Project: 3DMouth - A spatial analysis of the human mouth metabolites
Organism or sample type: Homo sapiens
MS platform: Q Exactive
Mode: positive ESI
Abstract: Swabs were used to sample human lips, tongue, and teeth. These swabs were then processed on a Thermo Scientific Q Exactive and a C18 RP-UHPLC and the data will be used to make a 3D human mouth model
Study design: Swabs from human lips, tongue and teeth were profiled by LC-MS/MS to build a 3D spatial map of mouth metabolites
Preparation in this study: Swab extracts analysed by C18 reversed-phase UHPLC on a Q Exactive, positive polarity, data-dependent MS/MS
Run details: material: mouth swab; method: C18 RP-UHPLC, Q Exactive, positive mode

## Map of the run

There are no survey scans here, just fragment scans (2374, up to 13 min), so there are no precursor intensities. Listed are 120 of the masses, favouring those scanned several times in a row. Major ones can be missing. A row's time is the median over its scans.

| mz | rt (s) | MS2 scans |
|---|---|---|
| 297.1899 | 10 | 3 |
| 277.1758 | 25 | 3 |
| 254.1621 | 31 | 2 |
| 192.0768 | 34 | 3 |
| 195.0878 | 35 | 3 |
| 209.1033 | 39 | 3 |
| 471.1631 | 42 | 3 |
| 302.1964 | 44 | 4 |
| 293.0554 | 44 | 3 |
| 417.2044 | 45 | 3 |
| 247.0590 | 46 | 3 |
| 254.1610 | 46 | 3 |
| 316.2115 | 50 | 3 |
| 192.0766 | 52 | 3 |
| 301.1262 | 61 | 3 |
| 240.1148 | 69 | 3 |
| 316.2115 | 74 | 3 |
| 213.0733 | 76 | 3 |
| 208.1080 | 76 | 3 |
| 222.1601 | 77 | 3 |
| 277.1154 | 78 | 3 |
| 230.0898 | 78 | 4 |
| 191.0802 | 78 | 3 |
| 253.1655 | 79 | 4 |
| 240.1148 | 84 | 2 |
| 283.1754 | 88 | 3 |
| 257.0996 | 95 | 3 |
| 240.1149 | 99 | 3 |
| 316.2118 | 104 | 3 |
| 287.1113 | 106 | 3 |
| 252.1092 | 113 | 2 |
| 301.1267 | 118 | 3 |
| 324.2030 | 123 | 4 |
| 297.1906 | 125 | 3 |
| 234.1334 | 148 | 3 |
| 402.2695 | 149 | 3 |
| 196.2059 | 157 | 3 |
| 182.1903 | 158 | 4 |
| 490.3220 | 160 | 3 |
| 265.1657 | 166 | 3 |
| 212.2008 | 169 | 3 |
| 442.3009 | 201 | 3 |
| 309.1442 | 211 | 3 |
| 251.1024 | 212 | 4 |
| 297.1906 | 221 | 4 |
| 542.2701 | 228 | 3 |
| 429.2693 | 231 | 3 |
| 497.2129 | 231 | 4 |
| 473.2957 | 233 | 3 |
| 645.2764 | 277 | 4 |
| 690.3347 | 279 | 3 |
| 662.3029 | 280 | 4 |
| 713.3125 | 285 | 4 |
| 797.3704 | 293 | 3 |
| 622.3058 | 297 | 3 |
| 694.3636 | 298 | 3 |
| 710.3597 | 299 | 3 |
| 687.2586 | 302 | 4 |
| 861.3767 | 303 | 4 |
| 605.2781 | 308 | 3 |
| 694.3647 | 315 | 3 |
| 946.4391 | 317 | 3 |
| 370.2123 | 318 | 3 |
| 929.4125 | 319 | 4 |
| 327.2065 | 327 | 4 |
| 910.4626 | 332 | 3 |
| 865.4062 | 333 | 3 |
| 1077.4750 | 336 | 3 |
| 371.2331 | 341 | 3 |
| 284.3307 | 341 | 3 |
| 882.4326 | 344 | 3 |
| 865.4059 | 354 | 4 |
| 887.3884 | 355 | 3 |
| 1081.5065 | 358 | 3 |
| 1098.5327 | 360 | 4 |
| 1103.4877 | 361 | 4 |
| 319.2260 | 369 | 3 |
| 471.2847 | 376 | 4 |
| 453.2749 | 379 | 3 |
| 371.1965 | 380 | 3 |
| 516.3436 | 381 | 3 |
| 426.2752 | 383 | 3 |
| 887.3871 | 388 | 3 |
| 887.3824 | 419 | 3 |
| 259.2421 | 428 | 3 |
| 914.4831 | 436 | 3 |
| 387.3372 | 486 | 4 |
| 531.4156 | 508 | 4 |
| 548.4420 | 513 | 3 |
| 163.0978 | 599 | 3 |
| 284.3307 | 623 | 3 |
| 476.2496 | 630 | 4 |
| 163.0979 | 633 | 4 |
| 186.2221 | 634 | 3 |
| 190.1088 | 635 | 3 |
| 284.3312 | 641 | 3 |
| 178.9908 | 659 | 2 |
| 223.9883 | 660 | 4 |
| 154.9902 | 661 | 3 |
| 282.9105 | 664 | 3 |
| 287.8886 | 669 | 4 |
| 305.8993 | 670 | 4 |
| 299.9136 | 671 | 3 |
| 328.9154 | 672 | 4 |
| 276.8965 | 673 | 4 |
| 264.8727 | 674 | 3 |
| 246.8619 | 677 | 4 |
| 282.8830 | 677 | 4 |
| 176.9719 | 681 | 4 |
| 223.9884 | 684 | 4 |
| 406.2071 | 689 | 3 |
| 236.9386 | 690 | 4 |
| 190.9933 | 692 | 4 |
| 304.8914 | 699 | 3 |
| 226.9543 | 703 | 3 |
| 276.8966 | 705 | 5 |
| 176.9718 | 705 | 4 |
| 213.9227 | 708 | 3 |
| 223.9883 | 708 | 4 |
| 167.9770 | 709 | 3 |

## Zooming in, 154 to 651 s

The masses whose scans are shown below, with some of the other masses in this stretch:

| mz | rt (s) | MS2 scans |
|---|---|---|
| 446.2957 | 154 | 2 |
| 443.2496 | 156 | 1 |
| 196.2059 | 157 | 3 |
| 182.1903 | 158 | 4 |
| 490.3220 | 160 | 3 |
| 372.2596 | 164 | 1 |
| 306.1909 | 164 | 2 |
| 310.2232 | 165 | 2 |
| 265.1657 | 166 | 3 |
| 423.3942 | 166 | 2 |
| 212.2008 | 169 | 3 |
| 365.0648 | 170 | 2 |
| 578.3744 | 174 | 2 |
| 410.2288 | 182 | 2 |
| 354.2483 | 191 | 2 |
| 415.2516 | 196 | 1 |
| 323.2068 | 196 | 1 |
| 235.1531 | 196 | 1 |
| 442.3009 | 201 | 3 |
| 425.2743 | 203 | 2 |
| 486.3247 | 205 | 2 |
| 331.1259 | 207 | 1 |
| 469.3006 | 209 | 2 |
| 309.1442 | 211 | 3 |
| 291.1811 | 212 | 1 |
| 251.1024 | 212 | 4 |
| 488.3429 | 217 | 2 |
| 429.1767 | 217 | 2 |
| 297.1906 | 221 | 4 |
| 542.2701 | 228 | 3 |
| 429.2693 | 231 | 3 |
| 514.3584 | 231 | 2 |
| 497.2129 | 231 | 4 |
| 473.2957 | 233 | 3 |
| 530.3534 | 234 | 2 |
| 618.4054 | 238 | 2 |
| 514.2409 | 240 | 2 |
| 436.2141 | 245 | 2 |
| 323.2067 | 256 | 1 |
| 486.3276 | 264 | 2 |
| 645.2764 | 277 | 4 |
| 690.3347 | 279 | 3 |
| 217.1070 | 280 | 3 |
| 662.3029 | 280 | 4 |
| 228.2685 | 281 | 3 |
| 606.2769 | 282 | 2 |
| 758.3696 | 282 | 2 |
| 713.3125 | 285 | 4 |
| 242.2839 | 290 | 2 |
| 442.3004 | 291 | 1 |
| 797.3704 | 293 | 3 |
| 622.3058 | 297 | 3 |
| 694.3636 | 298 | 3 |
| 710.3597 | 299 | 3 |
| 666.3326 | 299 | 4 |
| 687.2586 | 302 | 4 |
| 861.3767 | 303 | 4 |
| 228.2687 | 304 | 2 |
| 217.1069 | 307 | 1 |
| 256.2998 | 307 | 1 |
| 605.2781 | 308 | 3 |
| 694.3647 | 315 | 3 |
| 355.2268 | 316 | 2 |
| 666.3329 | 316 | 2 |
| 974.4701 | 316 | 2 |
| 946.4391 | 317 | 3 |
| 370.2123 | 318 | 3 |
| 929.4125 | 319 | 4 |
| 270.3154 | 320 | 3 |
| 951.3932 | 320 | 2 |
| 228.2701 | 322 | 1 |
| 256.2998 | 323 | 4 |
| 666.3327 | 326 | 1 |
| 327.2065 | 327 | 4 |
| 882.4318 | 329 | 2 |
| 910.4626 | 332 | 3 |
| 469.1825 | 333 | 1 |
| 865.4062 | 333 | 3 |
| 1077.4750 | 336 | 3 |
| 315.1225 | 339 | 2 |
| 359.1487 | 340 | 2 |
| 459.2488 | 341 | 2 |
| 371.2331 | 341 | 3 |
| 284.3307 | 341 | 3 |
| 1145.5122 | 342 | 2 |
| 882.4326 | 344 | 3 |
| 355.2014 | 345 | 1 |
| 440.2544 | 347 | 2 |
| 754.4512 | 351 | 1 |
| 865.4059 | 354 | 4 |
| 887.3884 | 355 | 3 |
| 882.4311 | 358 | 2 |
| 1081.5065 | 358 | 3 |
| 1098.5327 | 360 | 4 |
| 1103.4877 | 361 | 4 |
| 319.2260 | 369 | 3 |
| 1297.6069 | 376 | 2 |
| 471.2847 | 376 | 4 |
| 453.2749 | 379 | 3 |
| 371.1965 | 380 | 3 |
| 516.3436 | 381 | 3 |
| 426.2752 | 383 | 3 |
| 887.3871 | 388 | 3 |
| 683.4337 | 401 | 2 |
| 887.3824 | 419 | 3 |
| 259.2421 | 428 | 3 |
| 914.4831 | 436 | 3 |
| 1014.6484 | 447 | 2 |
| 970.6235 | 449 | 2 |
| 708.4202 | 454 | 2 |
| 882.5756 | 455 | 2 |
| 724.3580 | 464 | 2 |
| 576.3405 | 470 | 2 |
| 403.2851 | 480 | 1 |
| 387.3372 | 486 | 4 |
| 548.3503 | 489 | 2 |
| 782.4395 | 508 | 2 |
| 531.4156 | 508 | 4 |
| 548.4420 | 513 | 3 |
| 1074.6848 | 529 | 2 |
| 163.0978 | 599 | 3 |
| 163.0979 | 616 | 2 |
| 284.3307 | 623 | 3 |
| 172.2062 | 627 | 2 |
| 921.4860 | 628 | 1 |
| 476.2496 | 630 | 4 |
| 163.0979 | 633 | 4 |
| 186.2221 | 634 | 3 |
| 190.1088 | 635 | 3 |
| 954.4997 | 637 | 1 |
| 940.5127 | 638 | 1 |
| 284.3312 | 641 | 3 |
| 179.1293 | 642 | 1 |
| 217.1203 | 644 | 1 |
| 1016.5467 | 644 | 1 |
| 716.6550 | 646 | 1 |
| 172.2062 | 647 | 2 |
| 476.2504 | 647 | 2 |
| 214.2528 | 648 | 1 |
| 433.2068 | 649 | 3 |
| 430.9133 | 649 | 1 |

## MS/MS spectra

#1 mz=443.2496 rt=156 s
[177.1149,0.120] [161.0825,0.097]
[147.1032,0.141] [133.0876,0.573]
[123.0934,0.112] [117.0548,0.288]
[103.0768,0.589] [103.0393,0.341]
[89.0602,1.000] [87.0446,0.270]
Ion C19H39O11+, likely [M+H]+ of C19H38O11; structure open. Estimated probability 0.90. Likely class: Carboxylic acids and derivatives.
Possible structures for C19H38O11 [M+H]+ (probability): O=C(O)CCOCCOCCOCCOCCOCCOCCOCCOCCO 0.18 | COC(=O)COCCOCCOCCOCCOCCOCCOCCOCCO 0.04 | none of these 0.78
Peak formulas, by exact mass: 161.0825 = C7H13O4+ | 147.1032 = C7H15O3+ | 117.0548 = C5H9O3+ | 103.0768 = C5H11O2+ | 103.0393 = C4H7O3+ | 89.0602 = C4H9O2+ | 87.0446 = C4H7O2+

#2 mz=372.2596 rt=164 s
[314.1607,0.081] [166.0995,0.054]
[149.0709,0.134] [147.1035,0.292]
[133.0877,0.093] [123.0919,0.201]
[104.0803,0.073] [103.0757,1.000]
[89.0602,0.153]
Ion formula C16H38NO8+; adduct and structure open. Estimated probability 1.00. Likely class: Organooxygen compounds.
Peak formulas, by exact mass: 103.0757 = C5H11O2+ | 89.0602 = C4H9O2+

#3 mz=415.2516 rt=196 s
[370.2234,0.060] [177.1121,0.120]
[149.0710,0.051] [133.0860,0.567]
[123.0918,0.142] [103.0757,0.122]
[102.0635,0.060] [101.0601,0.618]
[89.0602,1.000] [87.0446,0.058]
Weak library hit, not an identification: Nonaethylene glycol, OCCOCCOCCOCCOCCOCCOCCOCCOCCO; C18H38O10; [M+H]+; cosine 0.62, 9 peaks. Low-mass fragments fit 123.0918 C7H11N2+, 89.0602 C4H9O2+, 87.0446 C4H7O2+. Possible markers: 89.0602 (polyethylene glycol unit).

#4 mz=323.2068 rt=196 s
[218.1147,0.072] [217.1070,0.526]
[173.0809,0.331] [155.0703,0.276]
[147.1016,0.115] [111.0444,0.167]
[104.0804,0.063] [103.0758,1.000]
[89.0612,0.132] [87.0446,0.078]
Ion C15H31O7+, likely [M+H]+ of C15H30O7; structure open. Estimated probability 0.88.
Peak formulas, by exact mass: 173.0809 = C8H13O4+ | 147.1016 = C7H15O3+ | 111.0444 = C6H7O2+ | 103.0758 = C5H11O2+ | 89.0612 = C4H9O2+ | 87.0446 = C4H7O2+

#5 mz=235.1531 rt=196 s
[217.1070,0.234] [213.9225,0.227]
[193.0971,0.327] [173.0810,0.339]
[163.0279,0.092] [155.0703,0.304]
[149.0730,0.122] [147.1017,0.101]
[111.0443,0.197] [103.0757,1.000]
Not annotated.

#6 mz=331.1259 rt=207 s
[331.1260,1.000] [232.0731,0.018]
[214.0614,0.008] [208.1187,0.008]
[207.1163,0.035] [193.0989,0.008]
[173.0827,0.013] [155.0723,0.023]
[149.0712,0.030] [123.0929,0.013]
Ion formula C15H20N2NaO5+; adduct and structure open. Another ion of the same compound would help confirm this. Estimated probability 0.93.
Peak formulas, by exact mass: 331.1260 = C15H20N2NaO5+ precursor | 173.0827 = C8H13O4+ | 149.0712 = C8H9N2O+ | 123.0929 = C7H11N2+

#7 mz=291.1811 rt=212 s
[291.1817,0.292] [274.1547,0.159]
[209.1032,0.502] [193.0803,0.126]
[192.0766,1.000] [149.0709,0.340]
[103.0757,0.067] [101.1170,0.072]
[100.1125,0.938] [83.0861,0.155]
Ion C15H23N4O2+, likely [M+H]+ of C15H22N4O2; structure open. Estimated probability 0.96. Likely class: Benzene and substituted derivatives.
Peak formulas, by exact mass: 291.1817 = C15H23N4O2+ precursor | 274.1547 = C15H20N3O2+ (loss of NH3) | 209.1032 = C9H13N4O2+ (loss of C6H10) | 192.0766 = C9H10N3O2+ (loss of C6H13N) | 149.0709 = C8H9N2O+ | 103.0757 = C5H11O2+ | 100.1125 = C6H14N+ | 83.0861 = C6H11+

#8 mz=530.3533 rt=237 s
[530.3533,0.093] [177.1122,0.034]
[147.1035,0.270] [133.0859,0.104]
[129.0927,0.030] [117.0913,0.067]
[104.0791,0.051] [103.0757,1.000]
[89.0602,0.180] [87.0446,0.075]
Ion formula C24H52NO11+; adduct and structure open. Estimated probability 0.98. Likely class: Organooxygen compounds.
Peak formulas, by exact mass: 530.3533 = C24H52NO11+ precursor | 117.0913 = C6H13O2+ | 103.0757 = C5H11O2+ | 89.0602 = C4H9O2+ | 87.0446 = C4H7O2+

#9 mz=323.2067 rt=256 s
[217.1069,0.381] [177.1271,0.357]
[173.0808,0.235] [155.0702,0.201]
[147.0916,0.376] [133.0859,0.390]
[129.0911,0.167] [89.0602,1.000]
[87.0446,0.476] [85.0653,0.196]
Ion formula C15H31O7+; adduct and structure open. Another ion of the same compound would help confirm this. Estimated probability 0.91.
Peak formulas, by exact mass: 177.1271 = C12H17O+ | 173.0808 = C8H13O4+ | 129.0911 = C7H13O2+ | 89.0602 = C4H9O2+ | 87.0446 = C4H7O2+ | 85.0653 = C5H9O+

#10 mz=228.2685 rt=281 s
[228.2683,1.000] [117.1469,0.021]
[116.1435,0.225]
Ion formula C15H34N+; adduct and structure open. Estimated probability 1.00. Likely class: Organonitrogen compounds.
Peak formulas, by exact mass: 228.2683 = C15H34N+ precursor | 116.1435 = C7H18N+

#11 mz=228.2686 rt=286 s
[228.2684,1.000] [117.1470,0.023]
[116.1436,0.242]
Ion formula C15H34N+; adduct and structure open. Estimated probability 0.98. Likely class: Organonitrogen compounds.
Peak formulas, by exact mass: 228.2684 = C15H34N+ precursor | 116.1436 = C7H18N+

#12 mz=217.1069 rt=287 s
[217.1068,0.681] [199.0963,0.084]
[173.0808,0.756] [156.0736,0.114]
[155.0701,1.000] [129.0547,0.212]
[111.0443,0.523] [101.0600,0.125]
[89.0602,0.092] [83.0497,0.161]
Ion formula C10H17O5+; adduct and structure open. Estimated probability 0.99.
Peak formulas, by exact mass: 217.1068 = C10H17O5+ precursor | 199.0963 = C10H15O4+ (loss of H2O) | 173.0808 = C8H13O4+ (loss of C2H4O) | 129.0547 = C6H9O3+ (loss of C4H8O2) | 111.0443 = C6H7O2+ | 101.0600 = C5H9O2+ | 89.0602 = C4H9O2+ | 83.0497 = C5H7O+

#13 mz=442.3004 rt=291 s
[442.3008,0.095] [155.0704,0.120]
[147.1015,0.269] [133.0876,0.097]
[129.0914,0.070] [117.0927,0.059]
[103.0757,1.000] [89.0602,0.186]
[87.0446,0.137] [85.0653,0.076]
Ion C20H44NO9+, likely [M+NH4]+ of C20H40O9; structure open. Estimated probability 0.92. Likely class: Organooxygen compounds.
Possible structures for C20H40O9 [M+NH4]+ (probability): C=CCOCCOCCOCCOCCOCCOCCOCCOCCOC 0.44 | COCCOCCOCCOCCOCCOCCOCCC(=O)OC(C)(C)C 0.04 | C=C(C)OCCOCCOCCOCCOCCOCCOCCOCCOC (in silico) 0.03 | none of these 0.49
Peak formulas, by exact mass: 442.3008 = C20H44NO9+ precursor | 147.1015 = C7H15O3+ | 129.0914 = C7H13O2+ | 103.0757 = C5H11O2+ | 89.0602 = C4H9O2+ | 87.0446 = C4H7O2+ | 85.0653 = C5H9O+

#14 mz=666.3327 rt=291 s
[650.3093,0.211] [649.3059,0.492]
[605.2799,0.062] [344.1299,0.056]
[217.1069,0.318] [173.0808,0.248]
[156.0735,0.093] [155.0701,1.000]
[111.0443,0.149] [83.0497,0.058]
Ion C30H52NO15+, likely [M+NH4]+ of C30H48O15; structure open. Estimated probability 0.96. Likely class: Carboxylic acids and derivatives.
Possible structures for C30H48O15 [M+NH4]+ (probability): O=C1CCCCC(=O)OCCOCCOC(=O)CCCCC(=O)OCCOCCOC(=O)CCCCC(=O)OCCOCCO1 (in silico) 0.21 | none of these 0.79
Peak formulas, by exact mass: 649.3059 = C30H49O15+ (loss of NH3) | 605.2799 = C28H45O14+ (loss of C2H7NO) | 344.1299 = C22H18NO3+ | 217.1069 = C10H17O5+ | 173.0808 = C8H13O4+ | 111.0443 = C6H7O2+ | 83.0497 = C5H7O+

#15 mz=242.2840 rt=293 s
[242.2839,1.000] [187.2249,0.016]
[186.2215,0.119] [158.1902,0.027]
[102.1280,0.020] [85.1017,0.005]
Ion formula C16H36N+; adduct and structure open. Estimated probability 1.00. Likely class: Organonitrogen compounds.
Peak formulas, by exact mass: 242.2839 = C16H36N+ precursor | 186.2215 = C12H28N+ (loss of C4H8) | 158.1902 = C10H24N+ (loss of C6H12) | 102.1280 = C6H16N+ | 85.1017 = C6H13+

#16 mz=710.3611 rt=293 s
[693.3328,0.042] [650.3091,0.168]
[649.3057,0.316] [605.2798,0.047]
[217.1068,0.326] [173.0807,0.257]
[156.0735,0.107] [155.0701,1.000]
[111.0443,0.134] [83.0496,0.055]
Ion C32H56NO16+, likely [M+NH4]+ of C32H52O16; structure open. Estimated probability 0.96. Likely class: Carboxylic acids and derivatives.
Peak formulas, by exact mass: 693.3328 = C32H53O16+ (loss of NH3) | 649.3057 = C30H49O15+ (loss of C2H7NO) | 605.2798 = C28H45O14+ | 217.1068 = C10H17O5+ | 173.0807 = C8H13O4+ | 111.0443 = C6H7O2+ | 83.0496 = C5H7O+

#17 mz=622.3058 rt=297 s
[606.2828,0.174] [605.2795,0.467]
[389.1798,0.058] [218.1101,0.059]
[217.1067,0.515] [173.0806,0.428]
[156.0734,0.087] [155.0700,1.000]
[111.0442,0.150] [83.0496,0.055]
Ion C28H48NO14+, likely [M+NH4]+ of C28H44O14; structure open. Estimated probability 0.98. Likely class: Carboxylic acids and derivatives.
Peak formulas, by exact mass: 605.2795 = C28H45O14+ (loss of NH3) | 389.1798 = C18H29O9+ | 217.1067 = C10H17O5+ | 173.0806 = C8H13O4+ | 111.0442 = C6H7O2+ | 83.0496 = C5H7O+

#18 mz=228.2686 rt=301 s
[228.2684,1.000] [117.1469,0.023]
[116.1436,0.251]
Ion formula C15H34N+; adduct and structure open. Estimated probability 1.00. Likely class: Organonitrogen compounds.
Peak formulas, by exact mass: 228.2684 = C15H34N+ precursor | 116.1436 = C7H18N+

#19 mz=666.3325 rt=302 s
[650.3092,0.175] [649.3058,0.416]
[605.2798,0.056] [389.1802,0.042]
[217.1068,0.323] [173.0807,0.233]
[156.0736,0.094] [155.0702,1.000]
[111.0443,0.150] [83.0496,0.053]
Ion C30H52NO15+, likely [M+NH4]+ of C30H48O15; structure open. Estimated probability 0.96. Likely class: Carboxylic acids and derivatives.
Possible structures for C30H48O15 [M+NH4]+ (probability): O=C1CCCCC(=O)OCCOCCOC(=O)CCCCC(=O)OCCOCCOC(=O)CCCCC(=O)OCCOCCO1 (in silico) 0.21 | none of these 0.79
Peak formulas, by exact mass: 649.3058 = C30H49O15+ (loss of NH3) | 605.2798 = C28H45O14+ (loss of C2H7NO) | 389.1802 = C18H29O9+ | 217.1068 = C10H17O5+ | 173.0807 = C8H13O4+ | 111.0443 = C6H7O2+ | 83.0496 = C5H7O+

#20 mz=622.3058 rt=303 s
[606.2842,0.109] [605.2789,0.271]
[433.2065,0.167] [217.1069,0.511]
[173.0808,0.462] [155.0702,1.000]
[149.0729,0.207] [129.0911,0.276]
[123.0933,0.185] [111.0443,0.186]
Ion C28H48NO14+, likely [M+NH4]+ of C28H44O14; structure open. Estimated probability 0.93. Likely class: Carboxylic acids and derivatives.
Peak formulas, by exact mass: 605.2789 = C28H45O14+ (loss of NH3) | 433.2065 = C20H33O10+ | 217.1069 = C10H17O5+ | 173.0808 = C8H13O4+ | 129.0911 = C7H13O2+ | 111.0443 = C6H7O2+

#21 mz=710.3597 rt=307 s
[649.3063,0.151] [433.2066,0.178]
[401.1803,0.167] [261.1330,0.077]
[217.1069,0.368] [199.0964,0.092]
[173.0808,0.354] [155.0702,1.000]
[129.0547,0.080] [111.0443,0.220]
Ion C32H56NO16+, likely [M+NH4]+ of C32H52O16; structure open. Estimated probability 0.95. Likely class: Carboxylic acids and derivatives.
Peak formulas, by exact mass: 649.3063 = C30H49O15+ (loss of C2H7NO) | 433.2066 = C20H33O10+ | 401.1803 = C19H29O9+ | 261.1330 = C12H21O6+ | 217.1069 = C10H17O5+ | 199.0964 = C10H15O4+ | 173.0808 = C8H13O4+ | 129.0547 = C6H9O3+ | 111.0443 = C6H7O2+

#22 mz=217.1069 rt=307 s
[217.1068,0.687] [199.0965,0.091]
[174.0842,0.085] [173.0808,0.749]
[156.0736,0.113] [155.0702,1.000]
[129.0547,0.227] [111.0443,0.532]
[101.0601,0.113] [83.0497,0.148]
Ion formula C10H17O5+; adduct and structure open. Possibly formed in the source. Estimated probability 0.99.
Peak formulas, by exact mass: 217.1068 = C10H17O5+ precursor | 199.0965 = C10H15O4+ (loss of H2O) | 173.0808 = C8H13O4+ (loss of C2H4O) | 129.0547 = C6H9O3+ (loss of C4H8O2) | 111.0443 = C6H7O2+ | 101.0601 = C5H9O2+ | 83.0497 = C5H7O+

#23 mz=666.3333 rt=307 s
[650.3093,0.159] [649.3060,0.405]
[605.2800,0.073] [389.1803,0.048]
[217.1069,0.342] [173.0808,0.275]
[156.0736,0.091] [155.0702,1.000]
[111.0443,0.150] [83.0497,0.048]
Ion C30H52NO15+, likely [M+NH4]+ of C30H48O15; structure open. Estimated probability 0.96. Likely class: Carboxylic acids and derivatives.
Possible structures for C30H48O15 [M+NH4]+ (probability): O=C1CCCCC(=O)OCCOCCOC(=O)CCCCC(=O)OCCOCCOC(=O)CCCCC(=O)OCCOCCO1 (in silico) 0.21 | none of these 0.79
Peak formulas, by exact mass: 649.3060 = C30H49O15+ (loss of NH3) | 605.2800 = C28H45O14+ (loss of C2H7NO) | 389.1803 = C18H29O9+ | 217.1069 = C10H17O5+ | 173.0808 = C8H13O4+ | 111.0443 = C6H7O2+ | 83.0497 = C5H7O+

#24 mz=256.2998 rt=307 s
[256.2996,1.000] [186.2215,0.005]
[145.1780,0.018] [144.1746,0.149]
Ion formula C17H38N+; adduct and structure open. Estimated probability 1.00. Likely class: Organonitrogen compounds.
Peak formulas, by exact mass: 256.2996 = C17H38N+ precursor | 144.1746 = C9H22N+

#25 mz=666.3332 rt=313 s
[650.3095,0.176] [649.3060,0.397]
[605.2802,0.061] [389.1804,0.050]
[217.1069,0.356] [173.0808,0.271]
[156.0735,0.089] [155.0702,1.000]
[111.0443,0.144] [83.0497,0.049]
Ion C30H52NO15+, likely [M+NH4]+ of C30H48O15; structure open. Estimated probability 0.96. Likely class: Carboxylic acids and derivatives.
Possible structures for C30H48O15 [M+NH4]+ (probability): O=C1CCCCC(=O)OCCOCCOC(=O)CCCCC(=O)OCCOCCOC(=O)CCCCC(=O)OCCOCCO1 (in silico) 0.21 | none of these 0.79
Peak formulas, by exact mass: 649.3060 = C30H49O15+ (loss of NH3) | 605.2802 = C28H45O14+ (loss of C2H7NO) | 389.1804 = C18H29O9+ | 217.1069 = C10H17O5+ | 173.0808 = C8H13O4+ | 111.0443 = C6H7O2+ | 83.0497 = C5H7O+

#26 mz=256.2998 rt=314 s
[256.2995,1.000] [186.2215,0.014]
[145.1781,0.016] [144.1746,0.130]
Ion formula C17H38N+; adduct and structure open. Estimated probability 1.00. Likely class: Organonitrogen compounds.
Peak formulas, by exact mass: 256.2995 = C17H38N+ precursor | 186.2215 = C12H28N+ (loss of C5H10) | 144.1746 = C9H22N+

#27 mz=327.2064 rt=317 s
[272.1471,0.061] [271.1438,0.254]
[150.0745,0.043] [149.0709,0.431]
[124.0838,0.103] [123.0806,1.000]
Ion C20H27N2O2+, likely [M+H]+ of C20H26N2O2; structure open. Estimated probability 0.97. Likely class: Benzene and substituted derivatives.
Peak formulas, by exact mass: 271.1438 = C16H19N2O2+ (loss of C4H8) | 149.0709 = C8H9N2O+ | 123.0806 = C8H11O+

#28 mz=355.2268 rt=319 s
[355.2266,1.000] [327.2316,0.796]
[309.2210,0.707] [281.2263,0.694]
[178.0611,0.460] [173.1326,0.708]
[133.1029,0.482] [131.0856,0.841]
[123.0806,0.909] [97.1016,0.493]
Ion formula C23H31O3+; adduct and structure open. Estimated probability 0.99.
Peak formulas, by exact mass: 355.2266 = C23H31O3+ precursor | 327.2316 = C22H31O2+ (loss of CO) | 309.2210 = C22H29O+ (loss of CH2O2) | 281.2263 = C21H29+ (loss of C2H2O3) | 173.1326 = C13H17+ | 131.0856 = C10H11+ | 123.0806 = C8H11O+ | 97.1016 = C7H13+

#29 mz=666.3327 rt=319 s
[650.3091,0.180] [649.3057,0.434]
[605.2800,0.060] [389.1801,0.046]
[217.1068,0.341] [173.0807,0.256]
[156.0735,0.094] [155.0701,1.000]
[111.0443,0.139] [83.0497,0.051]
Ion C30H52NO15+, likely [M+NH4]+ of C30H48O15; structure open. Estimated probability 0.96. Likely class: Carboxylic acids and derivatives.
Possible structures for C30H48O15 [M+NH4]+ (probability): O=C1CCCCC(=O)OCCOCCOC(=O)CCCCC(=O)OCCOCCOC(=O)CCCCC(=O)OCCOCCO1 (in silico) 0.21 | none of these 0.79
Peak formulas, by exact mass: 649.3057 = C30H49O15+ (loss of NH3) | 605.2800 = C28H45O14+ (loss of C2H7NO) | 389.1801 = C18H29O9+ | 217.1068 = C10H17O5+ | 173.0807 = C8H13O4+ | 111.0443 = C6H7O2+ | 83.0497 = C5H7O+

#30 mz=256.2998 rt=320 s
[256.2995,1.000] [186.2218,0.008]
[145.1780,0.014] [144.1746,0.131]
Ion formula C17H38N+; adduct and structure open. Estimated probability 1.00. Likely class: Organonitrogen compounds.
Peak formulas, by exact mass: 256.2995 = C17H38N+ precursor | 186.2218 = C12H28N+ (loss of C5H10) | 144.1746 = C9H22N+

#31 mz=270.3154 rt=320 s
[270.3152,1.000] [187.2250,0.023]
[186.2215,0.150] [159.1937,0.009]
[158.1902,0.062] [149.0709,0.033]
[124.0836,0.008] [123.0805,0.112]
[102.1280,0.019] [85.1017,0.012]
Ion formula C18H40N+; adduct and structure open. Estimated probability 0.96. Likely class: Organonitrogen compounds.
Peak formulas, by exact mass: 270.3152 = C18H40N+ precursor | 186.2215 = C12H28N+ (loss of C6H12) | 158.1902 = C10H24N+ | 102.1280 = C6H16N+ | 85.1017 = C6H13+

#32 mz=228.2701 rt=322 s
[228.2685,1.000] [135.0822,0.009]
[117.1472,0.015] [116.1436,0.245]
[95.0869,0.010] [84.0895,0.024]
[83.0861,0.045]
Ion formula C15H34N+; adduct and structure open. Estimated probability 0.98. Likely class: Organonitrogen compounds.
Peak formulas, by exact mass: 228.2685 = C15H34N+ precursor | 116.1436 = C7H18N+ | 83.0861 = C6H11+

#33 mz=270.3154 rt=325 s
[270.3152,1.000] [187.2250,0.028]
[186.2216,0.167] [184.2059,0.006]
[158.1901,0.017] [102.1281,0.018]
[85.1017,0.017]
Ion formula C18H40N+; adduct and structure open. Estimated probability 1.00. Likely class: Organonitrogen compounds.
Peak formulas, by exact mass: 270.3152 = C18H40N+ precursor | 186.2216 = C12H28N+ (loss of C6H12) | 158.1901 = C10H24N+ | 102.1281 = C6H16N+ | 85.1017 = C6H13+

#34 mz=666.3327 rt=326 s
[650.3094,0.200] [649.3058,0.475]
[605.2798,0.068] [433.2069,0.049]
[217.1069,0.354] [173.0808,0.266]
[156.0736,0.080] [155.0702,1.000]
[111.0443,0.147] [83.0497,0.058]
Ion C30H52NO15+, likely [M+NH4]+ of C30H48O15; structure open. Estimated probability 0.96. Likely class: Carboxylic acids and derivatives.
Possible structures for C30H48O15 [M+NH4]+ (probability): O=C1CCCCC(=O)OCCOCCOC(=O)CCCCC(=O)OCCOCCOC(=O)CCCCC(=O)OCCOCCO1 (in silico) 0.21 | none of these 0.79
Peak formulas, by exact mass: 649.3058 = C30H49O15+ (loss of NH3) | 605.2798 = C28H45O14+ (loss of C2H7NO) | 433.2069 = C20H33O10+ | 217.1069 = C10H17O5+ | 173.0808 = C8H13O4+ | 111.0443 = C6H7O2+ | 83.0497 = C5H7O+

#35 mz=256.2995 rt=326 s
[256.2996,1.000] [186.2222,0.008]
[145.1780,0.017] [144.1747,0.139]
Ion formula C17H38N+; adduct and structure open. Estimated probability 1.00. Likely class: Organonitrogen compounds.
Peak formulas, by exact mass: 256.2996 = C17H38N+ precursor | 186.2222 = C12H28N+ (loss of C5H10) | 144.1747 = C9H22N+

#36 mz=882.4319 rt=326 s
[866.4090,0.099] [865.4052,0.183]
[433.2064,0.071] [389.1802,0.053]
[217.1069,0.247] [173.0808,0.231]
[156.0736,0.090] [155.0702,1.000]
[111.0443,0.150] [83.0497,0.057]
Ion C40H68NO20+, likely [M+NH4]+ of C40H64O20; structure open. Estimated probability 0.92.
Peak formulas, by exact mass: 866.4090 = C39H64NO20+ (loss of CH4) | 865.4052 = C40H65O20+ (loss of NH3) | 433.2064 = C20H33O10+ | 389.1802 = C18H29O9+ | 217.1069 = C10H17O5+ | 173.0808 = C8H13O4+ | 111.0443 = C6H7O2+ | 83.0497 = C5H7O+

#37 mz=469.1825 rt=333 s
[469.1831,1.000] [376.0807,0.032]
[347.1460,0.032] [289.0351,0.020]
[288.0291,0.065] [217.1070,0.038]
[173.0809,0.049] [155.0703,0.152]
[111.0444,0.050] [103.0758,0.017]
Not annotated.

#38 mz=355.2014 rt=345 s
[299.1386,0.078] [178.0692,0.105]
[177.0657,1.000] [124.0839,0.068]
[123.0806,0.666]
Ion formula C21H27N2O3+; adduct and structure open. Estimated probability 0.99.
Peak formulas, by exact mass: 299.1386 = C17H19N2O3+ (loss of C4H8) | 177.0657 = C9H9N2O2+ | 123.0806 = C8H11O+

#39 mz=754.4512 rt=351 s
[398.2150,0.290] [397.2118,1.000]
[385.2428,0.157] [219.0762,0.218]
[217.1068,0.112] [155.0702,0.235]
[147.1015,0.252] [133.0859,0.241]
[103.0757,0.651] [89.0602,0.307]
Ranked ion formulas (unconfirmed): C43H64NO10+ 0.11. Low-mass fragments fit 89.0602 C4H9O2+. Possible markers: 89.0602 (polyethylene glycol unit).

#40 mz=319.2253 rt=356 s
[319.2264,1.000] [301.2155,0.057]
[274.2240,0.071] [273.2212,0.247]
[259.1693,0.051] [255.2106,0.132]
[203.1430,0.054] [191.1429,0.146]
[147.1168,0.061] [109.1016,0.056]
Ion formula C20H31O3+; adduct and structure open. Estimated probability 1.00. Likely class: Prenol lipids.
Peak formulas, by exact mass: 319.2264 = C20H31O3+ precursor | 301.2155 = C20H29O2+ (loss of H2O) | 273.2212 = C19H29O+ (loss of CH2O2) | 259.1693 = C17H23O2+ (loss of C3H8O) | 255.2106 = C19H27+ (loss of CH2O2 + H2O) | 203.1430 = C14H19O+ | 191.1429 = C13H19O+ | 147.1168 = C11H15+ | 109.1016 = C8H13+

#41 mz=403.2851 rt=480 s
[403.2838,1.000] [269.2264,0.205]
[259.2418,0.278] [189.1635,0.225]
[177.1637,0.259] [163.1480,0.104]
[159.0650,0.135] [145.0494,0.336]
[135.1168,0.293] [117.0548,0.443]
Ion formula C25H39O4+; adduct and structure open. Estimated probability 0.91.
Peak formulas, by exact mass: 403.2838 = C25H39O4+ precursor | 269.2264 = C20H29+ | 259.2418 = C19H31+ | 189.1635 = C14H21+ | 177.1637 = C13H21+ | 163.1480 = C12H19+ | 159.0650 = C7H11O4+ | 145.0494 = C6H9O4+ | 135.1168 = C10H15+ | 117.0548 = C5H9O3+

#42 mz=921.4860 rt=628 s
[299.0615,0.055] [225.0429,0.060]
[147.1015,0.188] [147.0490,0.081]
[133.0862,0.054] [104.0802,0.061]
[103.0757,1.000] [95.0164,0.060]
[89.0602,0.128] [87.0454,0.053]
Low-mass fragments fit 89.0602 C4H9O2+, 87.0454 C4H7O2+.

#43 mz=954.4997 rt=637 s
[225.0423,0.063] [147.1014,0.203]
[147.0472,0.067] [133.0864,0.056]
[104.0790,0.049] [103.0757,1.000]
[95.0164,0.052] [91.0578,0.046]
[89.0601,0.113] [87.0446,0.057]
Low-mass fragments fit 89.0601 C4H9O2+, 87.0446 C4H7O2+.

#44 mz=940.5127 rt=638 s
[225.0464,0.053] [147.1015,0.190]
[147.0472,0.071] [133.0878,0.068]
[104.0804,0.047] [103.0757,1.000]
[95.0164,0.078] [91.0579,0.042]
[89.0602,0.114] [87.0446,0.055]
Low-mass fragments fit 89.0602 C4H9O2+, 87.0446 C4H7O2+.

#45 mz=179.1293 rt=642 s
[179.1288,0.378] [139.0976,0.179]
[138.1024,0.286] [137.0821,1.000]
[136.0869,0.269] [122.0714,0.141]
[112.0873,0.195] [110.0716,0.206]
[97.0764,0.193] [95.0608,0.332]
Ion formula C9H15N4+; adduct and structure open. This scan alone may not settle the call. Estimated probability 0.97.
Peak formulas, by exact mass: 179.1288 = C9H15N4+ precursor | 139.0976 = C6H11N4+ (loss of C3H4) | 138.1024 = C7H12N3+ (loss of C2H3N) | 137.0821 = C6H9N4+ (loss of C3H6) | 136.0869 = C7H10N3+ (loss of C2H5N) | 122.0714 = C6H8N3+ (loss of C3H7N) | 112.0873 = C5H10N3+ (loss of C4H5N) | 110.0716 = C5H8N3+ (loss of C4H7N) | 97.0764 = C5H9N2+ (loss of C4H6N2) | 95.0608 = C5H7N2+ (loss of C4H8N2)

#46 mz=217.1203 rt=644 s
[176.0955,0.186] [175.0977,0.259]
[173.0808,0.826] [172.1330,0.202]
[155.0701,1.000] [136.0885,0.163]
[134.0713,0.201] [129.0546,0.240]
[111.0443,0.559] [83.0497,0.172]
Ion formula probably C10H13N6+. This scan alone may not settle the call. Much of the strong signal is not assigned to this ion.

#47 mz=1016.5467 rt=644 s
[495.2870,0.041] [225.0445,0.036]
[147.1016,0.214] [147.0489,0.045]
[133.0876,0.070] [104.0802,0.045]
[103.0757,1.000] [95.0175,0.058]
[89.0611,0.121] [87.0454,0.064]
Low-mass fragments fit 89.0611 C4H9O2+, 87.0454 C4H7O2+.

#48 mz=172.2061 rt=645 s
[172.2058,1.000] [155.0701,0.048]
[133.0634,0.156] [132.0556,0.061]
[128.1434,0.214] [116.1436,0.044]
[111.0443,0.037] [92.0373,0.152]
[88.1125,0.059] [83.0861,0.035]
Ion formula probably C11H26N+. This scan alone may not settle the call.

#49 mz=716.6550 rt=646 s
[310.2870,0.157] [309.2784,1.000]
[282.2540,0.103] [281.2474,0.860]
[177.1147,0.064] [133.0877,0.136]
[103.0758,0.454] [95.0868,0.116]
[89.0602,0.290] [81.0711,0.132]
Low-mass fragments fit 95.0868 C7H11+, 89.0602 C4H9O2+, 81.0711 C6H9+. Possible markers: 89.0602 (polyethylene glycol unit).

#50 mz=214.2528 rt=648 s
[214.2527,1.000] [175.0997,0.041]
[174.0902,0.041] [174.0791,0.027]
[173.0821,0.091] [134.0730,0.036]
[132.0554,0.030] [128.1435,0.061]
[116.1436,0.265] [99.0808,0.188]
Ion formula probably C14H32N+. This scan alone may not settle the call.

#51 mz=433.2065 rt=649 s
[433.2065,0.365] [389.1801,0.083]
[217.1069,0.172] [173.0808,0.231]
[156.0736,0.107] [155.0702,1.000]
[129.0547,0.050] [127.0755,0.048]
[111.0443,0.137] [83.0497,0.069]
Tentatively 1,4,7,14,17,20-hexaoxacyclohexacosane-8,13,21,26-tetrone, O=C1CCCCC(=O)OCCOCCOC(=O)CCCCC(=O)OCCOCCO1 (C20H32O10, [M+H]+). Estimated probability 0.67. Likely class: Carboxylic acids and derivatives.
Possible structures for C20H32O10 [M+H]+ (probability): 1,4,7,14,17,20-hexaoxacyclohexacosane-8,13,21,26-tetrone, O=C1CCCCC(=O)OCCOCCOC(=O)CCCCC(=O)OCCOCCO1 0.67 | none of these 0.33
Peak formulas, by exact mass: 433.2065 = C20H33O10+ precursor | 389.1801 = C18H29O9+ (loss of C2H4O) | 217.1069 = C10H17O5+ | 173.0808 = C8H13O4+ | 129.0547 = C6H9O3+ | 127.0755 = C7H11O2+ | 111.0443 = C6H7O2+ | 83.0497 = C5H7O+

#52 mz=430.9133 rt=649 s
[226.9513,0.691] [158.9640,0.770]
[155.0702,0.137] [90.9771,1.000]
Reads as salt cluster ion. Estimated probability 0.80.

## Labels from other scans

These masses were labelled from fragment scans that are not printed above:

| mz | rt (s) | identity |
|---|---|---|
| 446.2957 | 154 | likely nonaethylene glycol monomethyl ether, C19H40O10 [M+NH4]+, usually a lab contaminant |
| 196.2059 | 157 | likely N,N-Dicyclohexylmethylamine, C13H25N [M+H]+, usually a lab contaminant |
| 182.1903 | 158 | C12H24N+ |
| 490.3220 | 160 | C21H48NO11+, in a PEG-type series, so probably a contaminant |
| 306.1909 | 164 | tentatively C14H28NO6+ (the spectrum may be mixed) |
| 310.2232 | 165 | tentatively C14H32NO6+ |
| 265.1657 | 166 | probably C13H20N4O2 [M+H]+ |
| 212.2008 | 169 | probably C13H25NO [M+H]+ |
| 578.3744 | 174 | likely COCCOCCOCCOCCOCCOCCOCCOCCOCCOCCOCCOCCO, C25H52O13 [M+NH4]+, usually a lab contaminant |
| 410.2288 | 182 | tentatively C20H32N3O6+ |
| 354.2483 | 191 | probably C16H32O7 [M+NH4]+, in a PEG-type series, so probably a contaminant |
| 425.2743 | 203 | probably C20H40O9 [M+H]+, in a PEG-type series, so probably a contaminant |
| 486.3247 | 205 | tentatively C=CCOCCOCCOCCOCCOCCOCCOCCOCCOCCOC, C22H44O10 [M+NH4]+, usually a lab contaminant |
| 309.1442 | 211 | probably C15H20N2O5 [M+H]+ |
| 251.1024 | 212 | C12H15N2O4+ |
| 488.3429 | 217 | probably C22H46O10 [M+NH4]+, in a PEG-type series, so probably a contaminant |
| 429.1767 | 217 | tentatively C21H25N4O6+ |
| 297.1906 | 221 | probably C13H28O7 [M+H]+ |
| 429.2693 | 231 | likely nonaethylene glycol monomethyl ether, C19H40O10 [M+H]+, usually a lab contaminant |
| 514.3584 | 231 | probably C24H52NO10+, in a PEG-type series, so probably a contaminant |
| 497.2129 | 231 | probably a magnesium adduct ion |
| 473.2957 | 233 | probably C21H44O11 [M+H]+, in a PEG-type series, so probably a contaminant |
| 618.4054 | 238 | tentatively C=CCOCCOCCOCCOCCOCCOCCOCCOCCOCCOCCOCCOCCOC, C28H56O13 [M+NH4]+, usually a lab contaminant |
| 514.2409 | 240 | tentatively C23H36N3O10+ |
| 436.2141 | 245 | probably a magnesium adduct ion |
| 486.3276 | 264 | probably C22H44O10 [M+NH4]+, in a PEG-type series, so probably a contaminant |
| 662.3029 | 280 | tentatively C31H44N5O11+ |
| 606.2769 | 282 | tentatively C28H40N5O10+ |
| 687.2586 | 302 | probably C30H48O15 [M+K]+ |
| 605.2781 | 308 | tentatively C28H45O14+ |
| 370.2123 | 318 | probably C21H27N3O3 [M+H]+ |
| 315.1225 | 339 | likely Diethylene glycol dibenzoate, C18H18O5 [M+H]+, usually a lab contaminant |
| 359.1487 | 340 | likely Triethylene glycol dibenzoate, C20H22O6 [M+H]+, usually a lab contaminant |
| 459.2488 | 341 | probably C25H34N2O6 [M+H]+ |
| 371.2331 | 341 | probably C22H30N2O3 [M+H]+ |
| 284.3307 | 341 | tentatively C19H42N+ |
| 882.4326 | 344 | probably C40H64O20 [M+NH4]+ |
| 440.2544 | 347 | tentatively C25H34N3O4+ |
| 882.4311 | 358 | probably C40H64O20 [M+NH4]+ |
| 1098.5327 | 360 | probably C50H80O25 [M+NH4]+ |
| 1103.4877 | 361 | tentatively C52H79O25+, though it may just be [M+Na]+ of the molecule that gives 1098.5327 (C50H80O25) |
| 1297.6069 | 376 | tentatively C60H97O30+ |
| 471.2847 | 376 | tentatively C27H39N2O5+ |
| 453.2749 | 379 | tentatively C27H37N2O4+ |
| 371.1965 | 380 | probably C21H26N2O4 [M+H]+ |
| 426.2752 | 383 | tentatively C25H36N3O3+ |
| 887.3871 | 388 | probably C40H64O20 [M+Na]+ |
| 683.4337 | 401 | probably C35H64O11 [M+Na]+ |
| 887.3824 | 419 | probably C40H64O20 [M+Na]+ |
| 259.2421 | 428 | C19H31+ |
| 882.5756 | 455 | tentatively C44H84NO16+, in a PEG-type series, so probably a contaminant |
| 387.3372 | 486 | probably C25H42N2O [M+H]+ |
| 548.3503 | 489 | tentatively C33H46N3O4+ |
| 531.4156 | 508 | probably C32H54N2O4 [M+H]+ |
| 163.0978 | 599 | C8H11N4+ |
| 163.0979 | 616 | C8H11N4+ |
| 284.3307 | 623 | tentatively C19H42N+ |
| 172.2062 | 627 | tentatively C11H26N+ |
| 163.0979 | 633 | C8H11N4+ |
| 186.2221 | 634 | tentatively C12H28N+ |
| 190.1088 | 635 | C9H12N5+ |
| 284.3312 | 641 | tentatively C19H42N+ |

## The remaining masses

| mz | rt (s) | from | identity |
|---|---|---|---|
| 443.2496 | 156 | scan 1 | probably C19H38O11 [M+H]+ |
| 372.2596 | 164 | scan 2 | C16H38NO8+ |
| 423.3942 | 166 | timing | probably [2M+H]+ of the molecule that gives 212.2008 (C13H25NO) |
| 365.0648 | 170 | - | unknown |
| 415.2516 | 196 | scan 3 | unknown |
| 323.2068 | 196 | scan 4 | probably C15H30O7 [M+H]+ |
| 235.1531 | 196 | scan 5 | unknown |
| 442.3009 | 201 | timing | probably [M+NH4]+ of the molecule that gives 425.2743 (C20H40O9), in a PEG-type series, so probably a contaminant |
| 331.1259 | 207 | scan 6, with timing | probably [M+Na]+ of the molecule that gives 309.1442 (C15H20N2O5) |
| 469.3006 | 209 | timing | probably [M+H]+ of the molecule that gives 486.3247 (tentatively C=CCOCCOCCOCCOCCOCCOCCOCCOCCOCCOC), usually a lab contaminant |
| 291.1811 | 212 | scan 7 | probably C15H22N4O2 [M+H]+ |
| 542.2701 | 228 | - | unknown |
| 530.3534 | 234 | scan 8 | C24H52NO11+, in a PEG-type series, so probably a contaminant |
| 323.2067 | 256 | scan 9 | probably C15H31O7+ |
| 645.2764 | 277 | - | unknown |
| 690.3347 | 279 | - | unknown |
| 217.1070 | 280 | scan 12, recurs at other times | C10H17O5+ (perhaps background, or a peak's tail) |
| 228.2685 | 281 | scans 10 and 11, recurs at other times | C15H34N+ (perhaps background, or a peak's tail) |
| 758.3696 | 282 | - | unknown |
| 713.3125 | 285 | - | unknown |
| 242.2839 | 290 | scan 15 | C16H36N+ |
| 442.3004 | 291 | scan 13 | probably C20H40O9 [M+NH4]+ |
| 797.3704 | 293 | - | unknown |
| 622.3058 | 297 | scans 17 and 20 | probably C28H44O14 [M+NH4]+ |
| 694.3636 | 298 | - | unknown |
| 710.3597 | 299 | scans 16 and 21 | probably C32H52O16 [M+NH4]+ |
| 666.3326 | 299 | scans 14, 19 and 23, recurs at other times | probably C30H48O15 [M+NH4]+ (perhaps background, or a peak's tail) |
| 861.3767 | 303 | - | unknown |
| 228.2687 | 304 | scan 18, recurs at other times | C15H34N+ (perhaps background, or a peak's tail) |
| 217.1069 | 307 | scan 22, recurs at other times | C10H17O5+ (perhaps background, or a peak's tail) |
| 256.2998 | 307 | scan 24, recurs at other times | C17H38N+ (perhaps background, or a peak's tail) |
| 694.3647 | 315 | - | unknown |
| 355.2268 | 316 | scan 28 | C23H31O3+ |
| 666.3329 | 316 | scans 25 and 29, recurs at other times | probably C30H48O15 [M+NH4]+ (perhaps background, or a peak's tail) |
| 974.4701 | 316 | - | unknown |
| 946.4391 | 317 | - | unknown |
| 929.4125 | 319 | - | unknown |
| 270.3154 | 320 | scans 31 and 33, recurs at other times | C18H40N+ (perhaps background, or a peak's tail) |
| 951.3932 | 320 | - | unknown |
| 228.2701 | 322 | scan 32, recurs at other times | C15H34N+ (perhaps background, or a peak's tail) |
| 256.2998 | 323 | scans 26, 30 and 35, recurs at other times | C17H38N+ (perhaps background, or a peak's tail) |
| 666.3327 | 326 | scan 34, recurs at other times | probably C30H48O15 [M+NH4]+ (perhaps background, or a peak's tail) |
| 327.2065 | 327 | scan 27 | probably C20H26N2O2 [M+H]+ |
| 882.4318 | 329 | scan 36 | probably C40H64O20 [M+NH4]+ |
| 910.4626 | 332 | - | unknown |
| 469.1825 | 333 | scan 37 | unknown |
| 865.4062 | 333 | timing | probably [M+H]+ of the molecule that gives 882.4318 (C40H64O20) |
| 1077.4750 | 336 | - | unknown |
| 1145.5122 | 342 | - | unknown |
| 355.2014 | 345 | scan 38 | C21H27N2O3+ |
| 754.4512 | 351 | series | probably an ethoxylated polymer, one of a series with steps of C2H4O |
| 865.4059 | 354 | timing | probably [M+H]+ of the molecule that gives 882.4311 (C40H64O20) |
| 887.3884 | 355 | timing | probably [M+Na]+ of the molecule that gives 882.4311 (C40H64O20) |
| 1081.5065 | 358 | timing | probably [M+H]+ of the molecule that gives 1098.5327 (C50H80O25) |
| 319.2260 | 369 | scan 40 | C20H31O3+ |
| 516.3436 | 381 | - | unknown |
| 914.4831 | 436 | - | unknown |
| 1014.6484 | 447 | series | probably an ethoxylated polymer, one of a series with steps of C2H4O |
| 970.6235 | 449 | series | probably an ethoxylated polymer, one of a series with steps of C2H4O |
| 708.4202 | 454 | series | probably an ethoxylated polymer, one of a series with steps of C2H4O |
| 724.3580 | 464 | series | probably an ethoxylated polymer, one of a series with steps of C2H4O |
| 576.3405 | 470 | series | probably an ethoxylated polymer, one of a series with steps of C2H4O |
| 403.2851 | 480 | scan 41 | C25H39O4+ |
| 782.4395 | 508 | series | probably an ethoxylated polymer, one of a series with steps of C2H4O |
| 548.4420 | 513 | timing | probably [M+NH4]+ of the molecule that gives 531.4156 (C32H54N2O4) |
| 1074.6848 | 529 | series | probably an ethoxylated polymer, one of a series with steps of C2H4O |
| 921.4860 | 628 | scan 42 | unknown |
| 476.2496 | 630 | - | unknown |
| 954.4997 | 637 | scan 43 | unknown |
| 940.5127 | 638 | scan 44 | unknown |
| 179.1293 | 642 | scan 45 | probably C9H15N4+ |
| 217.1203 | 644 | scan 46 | tentatively C10H13N6+ (the spectrum may be mixed) |
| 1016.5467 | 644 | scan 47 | unknown |
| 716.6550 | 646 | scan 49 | unknown |
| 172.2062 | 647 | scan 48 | tentatively C11H26N+ |
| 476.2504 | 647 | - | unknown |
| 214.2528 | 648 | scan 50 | tentatively C14H32N+ |
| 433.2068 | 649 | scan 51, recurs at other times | tentatively 1,4,7,14,17,20-hexaoxacyclohexacosane-8,13,21,26-tetrone, C20H32O10 [M+H]+, usually a lab contaminant (perhaps background, or a peak's tail) |
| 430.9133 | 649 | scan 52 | probably a salt cluster ion |

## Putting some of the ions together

- At 169 s, 2 masses probably come from one molecule, C13H25NO: 212.2008 [M+H]+ and 423.3942 [2M+H]+.
- At 203 s, 2 masses probably come from one molecule, C20H40O9, in a PEG-type series, so probably a contaminant: 425.2743 [M+H]+ and 442.3009 [M+NH4]+.
- At 205 s, 2 masses probably come from one molecule, tentatively C=CCOCCOCCOCCOCCOCCOCCOCCOCCOCCOC (C22H44O10), usually a lab contaminant: 486.3247 [M+NH4]+ and 469.3006 [M+H]+.
- At 211 s, 2 masses probably come from one molecule, C15H20N2O5: 309.1442 [M+H]+ and 331.1259 [M+Na]+.
- At 329 s, 2 masses probably come from one molecule, C40H64O20: 882.4318 [M+NH4]+ and 865.4062 [M+H]+.
- At 358 s, 3 masses probably come from one molecule, C40H64O20: 882.4311 [M+NH4]+, 865.4059 [M+H]+ and 887.3884 [M+Na]+.
- At 360 s, 2 masses probably come from one molecule, C50H80O25: 1098.5327 [M+NH4]+ and 1081.5065 [M+H]+.
- At 508 s, 2 masses probably come from one molecule, C32H54N2O4: 531.4156 [M+H]+ and 548.4420 [M+NH4]+.